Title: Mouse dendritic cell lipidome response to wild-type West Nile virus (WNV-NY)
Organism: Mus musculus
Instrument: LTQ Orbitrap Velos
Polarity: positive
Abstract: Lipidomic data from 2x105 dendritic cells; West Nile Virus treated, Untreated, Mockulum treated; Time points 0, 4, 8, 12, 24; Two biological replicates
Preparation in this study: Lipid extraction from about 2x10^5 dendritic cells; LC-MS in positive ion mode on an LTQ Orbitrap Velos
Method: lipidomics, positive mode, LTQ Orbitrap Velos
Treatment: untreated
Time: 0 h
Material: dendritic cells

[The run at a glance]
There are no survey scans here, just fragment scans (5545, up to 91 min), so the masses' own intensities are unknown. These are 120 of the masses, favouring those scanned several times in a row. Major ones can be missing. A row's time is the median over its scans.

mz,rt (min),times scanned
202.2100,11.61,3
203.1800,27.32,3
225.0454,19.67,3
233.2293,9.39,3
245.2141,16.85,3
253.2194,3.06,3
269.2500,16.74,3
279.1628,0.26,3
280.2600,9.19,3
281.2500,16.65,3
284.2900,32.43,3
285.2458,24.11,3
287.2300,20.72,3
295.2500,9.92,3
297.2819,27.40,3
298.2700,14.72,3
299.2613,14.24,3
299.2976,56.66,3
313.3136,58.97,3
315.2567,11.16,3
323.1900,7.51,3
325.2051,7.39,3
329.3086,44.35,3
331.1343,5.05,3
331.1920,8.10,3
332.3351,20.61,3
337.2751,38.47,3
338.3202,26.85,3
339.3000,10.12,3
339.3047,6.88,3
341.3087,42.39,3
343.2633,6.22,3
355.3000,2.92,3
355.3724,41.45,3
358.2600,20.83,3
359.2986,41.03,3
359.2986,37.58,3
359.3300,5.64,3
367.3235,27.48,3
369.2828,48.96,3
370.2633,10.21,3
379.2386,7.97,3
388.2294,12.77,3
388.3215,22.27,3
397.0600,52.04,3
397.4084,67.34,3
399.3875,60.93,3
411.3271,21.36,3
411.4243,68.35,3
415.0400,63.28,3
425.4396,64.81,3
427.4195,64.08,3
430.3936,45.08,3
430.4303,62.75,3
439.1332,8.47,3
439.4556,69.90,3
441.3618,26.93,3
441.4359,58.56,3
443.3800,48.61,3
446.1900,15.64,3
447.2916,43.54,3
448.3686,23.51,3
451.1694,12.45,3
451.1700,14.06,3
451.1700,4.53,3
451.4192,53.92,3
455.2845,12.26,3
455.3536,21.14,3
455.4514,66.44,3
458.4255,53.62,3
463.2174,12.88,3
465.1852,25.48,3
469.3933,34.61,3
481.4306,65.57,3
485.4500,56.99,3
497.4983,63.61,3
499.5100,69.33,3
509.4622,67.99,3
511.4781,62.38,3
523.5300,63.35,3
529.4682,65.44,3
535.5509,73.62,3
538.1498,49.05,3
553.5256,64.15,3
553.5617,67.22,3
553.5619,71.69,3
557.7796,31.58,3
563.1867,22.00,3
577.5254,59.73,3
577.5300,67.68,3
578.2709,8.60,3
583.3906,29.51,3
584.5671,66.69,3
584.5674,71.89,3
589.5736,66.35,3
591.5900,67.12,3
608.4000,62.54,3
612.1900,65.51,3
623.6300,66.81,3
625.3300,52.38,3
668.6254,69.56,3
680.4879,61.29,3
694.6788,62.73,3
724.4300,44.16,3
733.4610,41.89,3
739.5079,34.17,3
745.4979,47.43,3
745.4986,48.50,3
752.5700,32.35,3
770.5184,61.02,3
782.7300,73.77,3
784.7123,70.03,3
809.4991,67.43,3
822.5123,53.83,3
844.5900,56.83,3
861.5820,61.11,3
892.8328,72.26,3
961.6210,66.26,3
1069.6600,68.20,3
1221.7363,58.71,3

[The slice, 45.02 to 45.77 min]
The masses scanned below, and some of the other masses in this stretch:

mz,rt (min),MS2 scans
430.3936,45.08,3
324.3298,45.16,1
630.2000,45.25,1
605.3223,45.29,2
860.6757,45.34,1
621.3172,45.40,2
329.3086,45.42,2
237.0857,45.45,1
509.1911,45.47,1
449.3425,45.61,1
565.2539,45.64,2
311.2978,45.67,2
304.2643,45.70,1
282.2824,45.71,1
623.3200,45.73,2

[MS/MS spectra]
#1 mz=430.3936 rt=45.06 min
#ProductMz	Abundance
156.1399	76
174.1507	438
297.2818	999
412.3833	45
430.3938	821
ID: C25H52NO4+; most likely C25H51NO4 as [M+H]+. No structure assigned. (p = 0.98).
Annotated peaks: m/z 430.3938 precursor; m/z 412.3833 C25H50NO3+; m/z 297.2818 C19H37O2+; m/z 174.1507 C9H20NO2+; m/z 156.1399 C9H18NO+
Ranked candidates for C25H51NO4 [M+H]+: CCCCCCCCCCCCCCCC(=O)OC(C)CN(CC(C)O)CC(C)O (in silico) 17%; not listed 83%

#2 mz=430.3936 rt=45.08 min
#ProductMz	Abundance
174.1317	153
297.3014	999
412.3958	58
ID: Composition C25H52NO4+; not identified further. A better scan would help confirm this.

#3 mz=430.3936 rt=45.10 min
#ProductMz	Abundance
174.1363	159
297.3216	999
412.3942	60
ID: Composition C25H52NO4+; not identified further. A better scan would help confirm this. (p = 0.97).
Annotated peaks: m/z 297.3216 C20H41O+

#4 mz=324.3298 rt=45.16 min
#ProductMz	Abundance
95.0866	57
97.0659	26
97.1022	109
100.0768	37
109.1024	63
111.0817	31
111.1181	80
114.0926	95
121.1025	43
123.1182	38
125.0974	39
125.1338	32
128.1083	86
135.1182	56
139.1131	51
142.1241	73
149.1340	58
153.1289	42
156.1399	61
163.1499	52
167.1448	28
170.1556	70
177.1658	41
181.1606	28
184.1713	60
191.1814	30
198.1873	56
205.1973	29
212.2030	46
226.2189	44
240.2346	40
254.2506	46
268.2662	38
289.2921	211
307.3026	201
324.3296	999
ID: A weak lead: FA 21:1 amide, C21H41NO, [M+H]+. (p = 0.58).
Annotated peaks: m/z 324.3296 precursor; m/z 307.3026 C21H39O+; m/z 289.2921 C21H37+; m/z 268.2662 C17H34NO+; m/z 254.2506 C16H32NO+; m/z 240.2346 C15H30NO+; m/z 226.2189 C14H28NO+; m/z 212.2030 C13H26NO+; m/z 198.1873 C12H24NO+; m/z 184.1713 C11H22NO+; m/z 181.1606 C12H21O+; m/z 177.1658 C13H21+; m/z 170.1556 C10H20NO+; m/z 167.1448 C11H19O+; m/z 163.1499 C12H19+; m/z 156.1399 C9H18NO+; m/z 153.1289 C10H17O+; m/z 149.1340 C11H17+; m/z 142.1241 C8H16NO+; m/z 139.1131 C9H15O+; m/z 135.1182 C10H15+; m/z 128.1083 C7H14NO+; m/z 125.1338 C9H17+; m/z 125.0974 C8H13O+; m/z 123.1182 C9H15+; m/z 121.1025 C9H13+; m/z 114.0926 C6H12NO+; m/z 111.1181 C8H15+; m/z 111.0817 C7H11O+; m/z 109.1024 C8H13+; m/z 100.0768 C5H10NO+; m/z 97.1022 C7H13+; m/z 97.0659 C6H9O+; m/z 95.0866 C7H11+

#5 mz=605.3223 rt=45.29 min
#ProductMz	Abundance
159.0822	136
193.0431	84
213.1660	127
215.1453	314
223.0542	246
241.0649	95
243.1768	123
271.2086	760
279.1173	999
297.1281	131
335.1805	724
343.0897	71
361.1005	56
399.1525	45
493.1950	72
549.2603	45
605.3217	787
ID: Bis (2,4-di-tert-butylphenyl) pentaerythritol diphosphite, CC(C)(C)c1ccc(OP2OCC3(CO2)COP(Oc2ccc(C(C)(C)C)cc2C(C)(C)C)OC3)c(C(C)(C)C)c1 or a close isomer (C33H50O6P2, [M+H]+). (p = 0.91). Likely class: Benzene and substituted derivatives.
Annotated peaks: m/z 605.3217 precursor; m/z 549.2603 C29H43O6P2+; m/z 493.1950 C25H35O6P2+; m/z 399.1525 C19H29O5P2+; m/z 361.1005 C15H23O6P2+; m/z 343.0897 C15H21O5P2+; m/z 271.2086 C19H27O+; m/z 243.1768 C17H23O+; m/z 215.1453 C15H19O+; m/z 213.1660 C16H21+; m/z 159.0822 C11H11O+
Ranked candidates for C33H50O6P2 [M+H]+: Bis (2,4-di-tert-butylphenyl) pentaerythritol diphosphite, CC(C)(C)c1ccc(OP2OCC3(CO2)COP(Oc2ccc(C(C)(C)C)cc2C(C)(C)C)OC3)c(C(C)(C)C)c1 41%; not listed 59%

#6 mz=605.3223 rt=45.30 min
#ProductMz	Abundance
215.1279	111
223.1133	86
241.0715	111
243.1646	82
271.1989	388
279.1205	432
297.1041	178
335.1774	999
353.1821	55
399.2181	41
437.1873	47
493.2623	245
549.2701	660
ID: [M+H]+ of C33H50O6P2; a weak lead is Bis (2,4-di-tert-butylphenyl) pentaerythritol diphosphite, CC(C)(C)c1ccc(OP2OCC3(CO2)COP(Oc2ccc(C(C)(C)C)cc2C(C)(C)C)OC3)c(C(C)(C)C)c1 or something close to it. (p = 0.59).
Ranked candidates for C33H50O6P2 [M+H]+: Bis (2,4-di-tert-butylphenyl) pentaerythritol diphosphite, CC(C)(C)c1ccc(OP2OCC3(CO2)COP(Oc2ccc(C(C)(C)C)cc2C(C)(C)C)OC3)c(C(C)(C)C)c1 20%; not listed 80%

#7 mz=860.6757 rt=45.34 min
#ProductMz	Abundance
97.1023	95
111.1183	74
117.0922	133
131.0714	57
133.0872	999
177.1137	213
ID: [M+NH4]+ of C44H90O14; a weak lead is CCCCCCCCCCCCCCCCCCOCCOCCOCCOCCOCCOCCOCCOCCOCCOCCOCCOCCOCCO or something close to it. (p = 0.52). Likely class: Organooxygen compounds.
Annotated peaks: m/z 177.1137 C8H17O4+; m/z 133.0872 C6H13O3+; m/z 131.0714 C6H11O3+; m/z 117.0922 C6H13O2+; m/z 111.1183 C8H15+; m/z 97.1023 C7H13+
Ranked candidates for C44H90O14 [M+NH4]+: CCCCCCCCCCCCCCCCCCOCCOCCOCCOCCOCCOCCOCCOCCOCCOCCOCCOCCOCCO 33%; not listed 67%

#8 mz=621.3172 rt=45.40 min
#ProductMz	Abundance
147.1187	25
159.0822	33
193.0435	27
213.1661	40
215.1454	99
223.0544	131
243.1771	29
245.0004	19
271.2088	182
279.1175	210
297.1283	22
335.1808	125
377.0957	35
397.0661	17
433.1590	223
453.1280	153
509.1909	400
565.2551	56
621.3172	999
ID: C33H51O7P2+; most likely C33H50O7P2 as [M+H]+. No structure assigned. (p = 0.96).
Annotated peaks: m/z 621.3172 precursor; m/z 565.2551 C29H43O7P2+; m/z 509.1909 C25H35O7P2+; m/z 453.1280 C21H27O7P2+; m/z 433.1590 C19H31O7P2+; m/z 397.0661 C17H19O7P2+; m/z 377.0957 C15H23O7P2+; m/z 271.2088 C19H27O+; m/z 243.1771 C17H23O+; m/z 215.1454 C15H19O+; m/z 213.1661 C16H21+; m/z 159.0822 C11H11O+; m/z 147.1187 C11H15+

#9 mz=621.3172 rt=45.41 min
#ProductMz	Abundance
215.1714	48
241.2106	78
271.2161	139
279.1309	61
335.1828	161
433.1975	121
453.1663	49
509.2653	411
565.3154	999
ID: Composition C33H51O7P2+; not identified further. A better scan would help confirm this.

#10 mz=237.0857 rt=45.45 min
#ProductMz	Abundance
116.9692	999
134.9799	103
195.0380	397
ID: Reads as calcium adduct ion (CaC8H21O3S+). A better scan would help confirm this. (p = 0.82)

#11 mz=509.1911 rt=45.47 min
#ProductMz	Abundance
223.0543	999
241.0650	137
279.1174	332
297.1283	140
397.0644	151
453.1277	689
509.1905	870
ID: Reads as metal adduct ion. (p = 0.66)

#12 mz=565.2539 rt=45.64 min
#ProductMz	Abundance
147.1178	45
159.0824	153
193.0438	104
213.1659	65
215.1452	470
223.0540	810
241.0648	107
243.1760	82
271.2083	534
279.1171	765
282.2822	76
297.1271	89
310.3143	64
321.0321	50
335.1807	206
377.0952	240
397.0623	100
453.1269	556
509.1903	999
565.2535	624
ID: Best ion formula, uncertain: C29H43O7P2+. (p = 0.58).
Annotated peaks: m/z 565.2535 precursor; m/z 509.1903 C25H35O7P2+; m/z 453.1269 C21H27O7P2+; m/z 397.0623 C17H19O7P2+; m/z 377.0952 C15H23O7P2+; m/z 321.0321 C11H15O7P2+; m/z 271.2083 C19H27O+; m/z 243.1760 C17H23O+; m/z 215.1452 C15H19O+; m/z 213.1659 C16H21+; m/z 159.0824 C11H11O+; m/z 147.1178 C11H15+

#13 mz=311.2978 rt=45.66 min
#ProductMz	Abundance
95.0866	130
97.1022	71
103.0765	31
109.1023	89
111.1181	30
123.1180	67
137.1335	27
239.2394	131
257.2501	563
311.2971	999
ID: Composition C20H39O2+; not identified further. (p = 0.98).
Annotated peaks: m/z 311.2971 precursor; m/z 257.2501 C16H33O2+; m/z 239.2394 C16H31O+; m/z 137.1335 C10H17+; m/z 123.1180 C9H15+; m/z 111.1181 C8H15+; m/z 109.1023 C8H13+; m/z 103.0765 C5H11O2+; m/z 97.1022 C7H13+; m/z 95.0866 C7H11+

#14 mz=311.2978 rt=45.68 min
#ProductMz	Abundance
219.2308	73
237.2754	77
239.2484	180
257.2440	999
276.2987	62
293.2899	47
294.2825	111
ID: Composition C20H39O2+; not identified further. A better scan would help confirm this. Some main peaks are unassigned, so the spectrum may be mixed.

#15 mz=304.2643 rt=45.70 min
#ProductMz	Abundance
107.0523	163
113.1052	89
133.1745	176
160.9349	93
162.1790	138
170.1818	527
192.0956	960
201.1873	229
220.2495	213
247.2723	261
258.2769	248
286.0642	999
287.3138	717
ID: Composition C18H35NNaO+; not identified further. Another ion of the same compound would help confirm this. Some main peaks are unassigned, so the spectrum may be mixed.

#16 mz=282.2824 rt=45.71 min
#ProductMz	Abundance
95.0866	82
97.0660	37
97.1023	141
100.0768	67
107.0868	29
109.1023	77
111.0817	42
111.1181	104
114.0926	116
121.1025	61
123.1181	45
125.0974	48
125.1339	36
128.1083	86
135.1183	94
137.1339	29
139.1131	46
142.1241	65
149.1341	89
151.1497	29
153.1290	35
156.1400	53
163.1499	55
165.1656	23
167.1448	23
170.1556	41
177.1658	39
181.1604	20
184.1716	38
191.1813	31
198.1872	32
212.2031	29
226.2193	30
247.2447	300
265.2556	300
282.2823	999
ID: Probably FA 18:1 amide, C18H35NO, as [M+H]+. (p = 0.75).
Annotated peaks: m/z 282.2823 precursor; m/z 265.2556 C18H33O+; m/z 247.2447 C18H31+; m/z 226.2193 C14H28NO+; m/z 212.2031 C13H26NO+; m/z 198.1872 C12H24NO+; m/z 184.1716 C11H22NO+; m/z 181.1604 C12H21O+; m/z 170.1556 C10H20NO+; m/z 167.1448 C11H19O+; m/z 165.1656 C12H21+; m/z 156.1400 C9H18NO+; m/z 153.1290 C10H17O+; m/z 151.1497 C11H19+; m/z 149.1341 C11H17+; m/z 142.1241 C8H16NO+; m/z 139.1131 C9H15O+; m/z 137.1339 C10H17+; m/z 135.1183 C10H15+; m/z 128.1083 C7H14NO+; m/z 125.1339 C9H17+; m/z 125.0974 C8H13O+; m/z 123.1181 C9H15+; m/z 121.1025 C9H13+; m/z 114.0926 C6H12NO+; m/z 111.1181 C8H15+; m/z 111.0817 C7H11O+; m/z 109.1023 C8H13+; m/z 107.0868 C8H11+; m/z 100.0768 C5H10NO+; m/z 97.1023 C7H13+; m/z 97.0660 C6H9O+; m/z 95.0866 C7H11+

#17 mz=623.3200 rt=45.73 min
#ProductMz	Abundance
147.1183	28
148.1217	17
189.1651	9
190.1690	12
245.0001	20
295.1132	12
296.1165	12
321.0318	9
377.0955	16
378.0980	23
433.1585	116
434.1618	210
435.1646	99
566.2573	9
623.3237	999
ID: Best ion formula, uncertain: C33H51O7P2+. What was isolated is the M+2 isotope of that ion. (p = 0.62)

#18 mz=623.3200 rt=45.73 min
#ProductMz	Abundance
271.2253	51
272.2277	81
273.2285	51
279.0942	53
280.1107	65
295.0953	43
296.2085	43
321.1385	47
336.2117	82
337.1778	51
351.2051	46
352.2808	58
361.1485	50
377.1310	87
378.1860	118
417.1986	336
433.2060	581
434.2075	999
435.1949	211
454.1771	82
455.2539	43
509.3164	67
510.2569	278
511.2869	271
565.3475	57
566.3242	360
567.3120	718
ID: Best ion formula, uncertain: C33H51O7P2+. What was isolated is the M+2 isotope of that ion. (p = 0.66)

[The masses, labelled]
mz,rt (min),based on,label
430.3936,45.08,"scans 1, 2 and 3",probably C25H51NO4 [M+H]+
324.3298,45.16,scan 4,"tentatively FA 21:1 amide, C21H41NO [M+H]+, usually a lab contaminant"
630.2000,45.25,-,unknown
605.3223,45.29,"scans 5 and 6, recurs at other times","Bis (2,4-di-tert-butylphenyl) pentaerythritol diphosphite or an isomer, C33H50O6P2 [M+H]+, usually a lab contaminant (perhaps background, or a peak's tail)"
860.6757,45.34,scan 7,"tentatively CCCCCCCCCCCCCCCCCCOCCOCCOCCOCCOCCOCCOCCOCCOCCOCCOCCOCCOCCO or an isomer, C44H90O14 [M+NH4]+, usually a lab contaminant"
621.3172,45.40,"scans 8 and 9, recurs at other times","probably C33H50O7P2 [M+H]+ (perhaps background, or a peak's tail)"
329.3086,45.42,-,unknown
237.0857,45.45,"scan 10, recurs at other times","probably a calcium adduct ion (perhaps background, or a peak's tail)"
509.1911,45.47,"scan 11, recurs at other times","probably a metal adduct ion (perhaps background, or a peak's tail)"
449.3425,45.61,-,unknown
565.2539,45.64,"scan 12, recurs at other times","tentatively C29H43O7P2+ (perhaps background, or a peak's tail)"
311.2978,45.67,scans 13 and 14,C20H39O2+
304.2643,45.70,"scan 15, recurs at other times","probably C18H35NNaO+ (the spectrum may be mixed) (perhaps background, or a peak's tail)"
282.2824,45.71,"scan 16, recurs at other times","likely FA 18:1 amide, C18H35NO [M+H]+, usually a lab contaminant (perhaps background, or a peak's tail)"
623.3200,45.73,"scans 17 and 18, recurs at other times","perhaps an isotope peak of C33H51O7P2+ (perhaps background, or a peak's tail)"